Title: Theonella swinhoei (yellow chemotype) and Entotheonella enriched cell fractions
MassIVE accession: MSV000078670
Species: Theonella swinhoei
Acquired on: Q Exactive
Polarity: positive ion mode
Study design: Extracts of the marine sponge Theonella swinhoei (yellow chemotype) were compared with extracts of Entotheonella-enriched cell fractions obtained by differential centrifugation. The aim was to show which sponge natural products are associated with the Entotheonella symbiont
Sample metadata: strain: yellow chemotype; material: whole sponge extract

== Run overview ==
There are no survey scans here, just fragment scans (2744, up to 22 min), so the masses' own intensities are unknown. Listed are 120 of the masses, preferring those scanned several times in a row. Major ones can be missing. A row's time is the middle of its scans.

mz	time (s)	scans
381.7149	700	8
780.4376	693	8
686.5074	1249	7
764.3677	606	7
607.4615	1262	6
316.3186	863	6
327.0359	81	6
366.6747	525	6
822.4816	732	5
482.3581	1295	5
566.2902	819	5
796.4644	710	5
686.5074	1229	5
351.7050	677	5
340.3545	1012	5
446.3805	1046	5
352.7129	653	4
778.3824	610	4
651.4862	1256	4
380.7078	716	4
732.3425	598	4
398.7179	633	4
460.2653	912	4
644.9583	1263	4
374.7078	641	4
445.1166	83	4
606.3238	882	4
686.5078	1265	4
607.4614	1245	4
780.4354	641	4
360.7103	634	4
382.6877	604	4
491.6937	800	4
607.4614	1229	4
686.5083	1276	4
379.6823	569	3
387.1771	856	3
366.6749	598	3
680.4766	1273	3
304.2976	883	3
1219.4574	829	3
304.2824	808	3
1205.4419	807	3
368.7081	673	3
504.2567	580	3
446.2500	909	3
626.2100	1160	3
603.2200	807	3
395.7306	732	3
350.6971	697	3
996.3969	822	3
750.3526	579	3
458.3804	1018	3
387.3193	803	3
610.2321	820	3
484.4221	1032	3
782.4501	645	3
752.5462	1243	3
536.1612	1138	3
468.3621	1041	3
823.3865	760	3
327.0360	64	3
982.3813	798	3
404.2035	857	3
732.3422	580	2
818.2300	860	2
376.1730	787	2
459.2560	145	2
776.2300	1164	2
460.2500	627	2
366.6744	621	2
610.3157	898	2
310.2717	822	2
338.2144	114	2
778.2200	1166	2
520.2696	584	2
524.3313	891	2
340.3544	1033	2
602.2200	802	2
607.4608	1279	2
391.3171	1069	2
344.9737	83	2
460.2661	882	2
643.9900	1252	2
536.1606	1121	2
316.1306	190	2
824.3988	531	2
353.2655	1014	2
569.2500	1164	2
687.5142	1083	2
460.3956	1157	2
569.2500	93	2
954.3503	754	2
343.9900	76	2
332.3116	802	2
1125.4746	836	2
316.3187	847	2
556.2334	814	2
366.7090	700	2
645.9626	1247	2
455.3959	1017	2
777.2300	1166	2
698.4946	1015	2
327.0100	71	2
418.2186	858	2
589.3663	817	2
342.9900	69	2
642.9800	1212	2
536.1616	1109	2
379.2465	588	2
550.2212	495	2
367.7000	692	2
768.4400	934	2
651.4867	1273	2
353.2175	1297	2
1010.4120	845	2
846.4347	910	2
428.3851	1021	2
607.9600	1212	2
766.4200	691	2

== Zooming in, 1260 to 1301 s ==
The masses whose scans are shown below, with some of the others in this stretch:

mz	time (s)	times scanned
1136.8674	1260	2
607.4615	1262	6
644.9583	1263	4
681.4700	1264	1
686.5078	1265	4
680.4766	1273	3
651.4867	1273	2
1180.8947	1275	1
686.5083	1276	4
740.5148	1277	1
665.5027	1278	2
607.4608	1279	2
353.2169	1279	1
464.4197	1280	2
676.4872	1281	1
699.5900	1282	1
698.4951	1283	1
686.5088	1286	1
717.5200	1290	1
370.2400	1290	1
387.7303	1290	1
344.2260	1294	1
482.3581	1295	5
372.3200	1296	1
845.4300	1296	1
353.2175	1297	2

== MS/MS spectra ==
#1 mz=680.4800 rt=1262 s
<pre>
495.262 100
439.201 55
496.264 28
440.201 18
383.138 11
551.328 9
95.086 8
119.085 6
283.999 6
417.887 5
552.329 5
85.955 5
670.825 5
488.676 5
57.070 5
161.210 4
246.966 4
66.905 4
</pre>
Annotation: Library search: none. Formula: undetermined. By mass alone: 119.085 C9H11+, 95.086 C7H11+.

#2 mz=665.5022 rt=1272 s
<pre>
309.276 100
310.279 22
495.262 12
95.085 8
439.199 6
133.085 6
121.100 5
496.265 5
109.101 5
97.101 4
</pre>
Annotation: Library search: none. Formula: undetermined. By mass alone: 133.085 C6H13O3+, 121.100 C9H13+, 95.085 C7H11+.

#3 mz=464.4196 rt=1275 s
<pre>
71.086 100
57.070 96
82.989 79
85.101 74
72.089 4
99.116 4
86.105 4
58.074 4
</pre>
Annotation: Tentative composition C26H59NO3P+. This ion alone may not settle the call. Estimated probability 0.88.
Assigned peaks: 99.116 C7H15+; 85.101 C6H13+; 82.989 H4O3P+; 71.086 C5H11+; 57.070 C4H9+

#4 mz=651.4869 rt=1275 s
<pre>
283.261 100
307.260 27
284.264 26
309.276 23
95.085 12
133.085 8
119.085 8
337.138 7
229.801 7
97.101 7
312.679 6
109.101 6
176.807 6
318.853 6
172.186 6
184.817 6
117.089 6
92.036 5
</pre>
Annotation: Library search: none. Formula: undetermined. By mass alone: 133.085 C6H13O3+, 119.085 C9H11+, 109.101 C8H13+, 97.101 C7H13+, 95.085 C7H11+.

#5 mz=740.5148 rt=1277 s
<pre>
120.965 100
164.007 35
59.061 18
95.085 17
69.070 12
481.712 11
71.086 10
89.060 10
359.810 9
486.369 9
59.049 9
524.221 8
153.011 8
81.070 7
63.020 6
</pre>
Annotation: The ion is C39H76NNaO8P+. Some main peaks are unassigned, so the spectrum may be mixed.

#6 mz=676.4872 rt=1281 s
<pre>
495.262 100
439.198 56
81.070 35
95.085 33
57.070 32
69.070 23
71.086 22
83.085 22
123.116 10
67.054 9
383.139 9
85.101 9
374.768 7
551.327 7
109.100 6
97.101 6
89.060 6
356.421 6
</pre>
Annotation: Tentative composition C36H71NO8P+. The call may need more than this one scan. Estimated probability 0.65.
Possible structures for C36H67O8P [M+NH4]+ (probability): 0.31 CCCCCCC=CCCCCCCCC(=O)OCC(COP(=O)(O)OC)OC(=O)CCCCCCCC=CCCCCCC; 0.04 CCCCC=CCCCCCCCC(=O)OCC(COP(=O)(O)OC)OC(=O)CCCCCCCC=CCCCCCCCC; 0.65 none of these
Assigned peaks: 123.116 C9H15+; 109.100 C8H13+; 97.101 C7H13+; 95.085 C7H11+; 85.101 C6H13+; 83.085 C6H11+; 81.070 C6H9+; 71.086 C5H11+; 69.070 C5H9+; 67.054 C5H7+; 57.070 C4H9+

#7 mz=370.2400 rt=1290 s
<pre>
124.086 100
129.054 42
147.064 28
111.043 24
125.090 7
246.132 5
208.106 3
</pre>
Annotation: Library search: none. Formula: undetermined. By mass alone: 124.086 C6H10N3+, 111.043 C6H7O2+.

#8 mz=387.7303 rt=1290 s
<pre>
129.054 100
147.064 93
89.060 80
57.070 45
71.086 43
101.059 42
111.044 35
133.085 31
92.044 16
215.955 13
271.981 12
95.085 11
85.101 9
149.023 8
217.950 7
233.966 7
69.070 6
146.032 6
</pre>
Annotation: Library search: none. Formula: undetermined. By mass alone: 129.054 C6H9O3+, 111.044 C6H7O2+, 101.059 C5H9O2+, 95.085 C7H11+, 89.060 C4H9O2+, 85.101 C6H13+, 71.086 C5H11+, 69.070 C5H9+. Possible markers: 89.060 (polyethylene glycol unit).

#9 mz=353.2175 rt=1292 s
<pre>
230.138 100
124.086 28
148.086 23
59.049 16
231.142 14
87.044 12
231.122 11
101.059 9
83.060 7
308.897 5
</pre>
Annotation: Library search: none. Formula: undetermined. By mass alone: 148.086 C8H10N3+, 124.086 C6H10N3+, 101.059 C5H9O2+, 87.044 C4H7O2+, 83.060 C4H7N2+, 59.049 C3H7O+.

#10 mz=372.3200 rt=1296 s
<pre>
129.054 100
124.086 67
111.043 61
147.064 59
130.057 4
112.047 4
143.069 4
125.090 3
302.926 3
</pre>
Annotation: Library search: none. Ranked ion formulas (unconfirmed): C20H42N3O3+ 0.16. By mass alone: 129.054 C6H9O3+, 124.086 C6H10N3+, 111.043 C6H7O2+.

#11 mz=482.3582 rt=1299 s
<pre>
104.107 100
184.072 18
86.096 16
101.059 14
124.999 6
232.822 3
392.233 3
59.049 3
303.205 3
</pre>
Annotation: Probably LPC O-16:0, C24H52NO6P, as [M+H]+. Estimated probability 0.82.
Assigned peaks: 184.072 C5H15NO4P+; 124.999 C2H6O4P+; 104.107 C5H14NO+; 101.059 C5H9O2+; 86.096 C5H12N+

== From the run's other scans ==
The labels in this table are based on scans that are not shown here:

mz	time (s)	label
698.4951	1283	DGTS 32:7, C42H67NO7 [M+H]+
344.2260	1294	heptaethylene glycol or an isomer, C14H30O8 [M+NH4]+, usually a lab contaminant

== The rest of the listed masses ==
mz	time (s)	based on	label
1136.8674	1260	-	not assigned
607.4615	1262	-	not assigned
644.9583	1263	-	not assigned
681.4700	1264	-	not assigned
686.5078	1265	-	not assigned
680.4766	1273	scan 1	not assigned
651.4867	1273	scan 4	not assigned
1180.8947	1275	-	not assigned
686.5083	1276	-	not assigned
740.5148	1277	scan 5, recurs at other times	probably C39H76NNaO8P+ (the spectrum may be mixed) (perhaps background, or a peak's tail)
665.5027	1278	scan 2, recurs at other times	not assigned (perhaps background, or a peak's tail)
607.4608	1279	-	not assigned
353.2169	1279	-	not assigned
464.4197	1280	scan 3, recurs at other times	tentatively C26H59NO3P+ (perhaps background, or a peak's tail)
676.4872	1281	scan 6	tentatively C36H71NO8P+
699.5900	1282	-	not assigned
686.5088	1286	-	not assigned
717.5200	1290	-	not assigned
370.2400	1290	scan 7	not assigned
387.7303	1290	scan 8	not assigned
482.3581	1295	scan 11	likely LPC O-16:0, C24H52NO6P [M+H]+
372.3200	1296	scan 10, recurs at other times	not assigned (perhaps background, or a peak's tail)
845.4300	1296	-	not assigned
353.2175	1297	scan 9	not assigned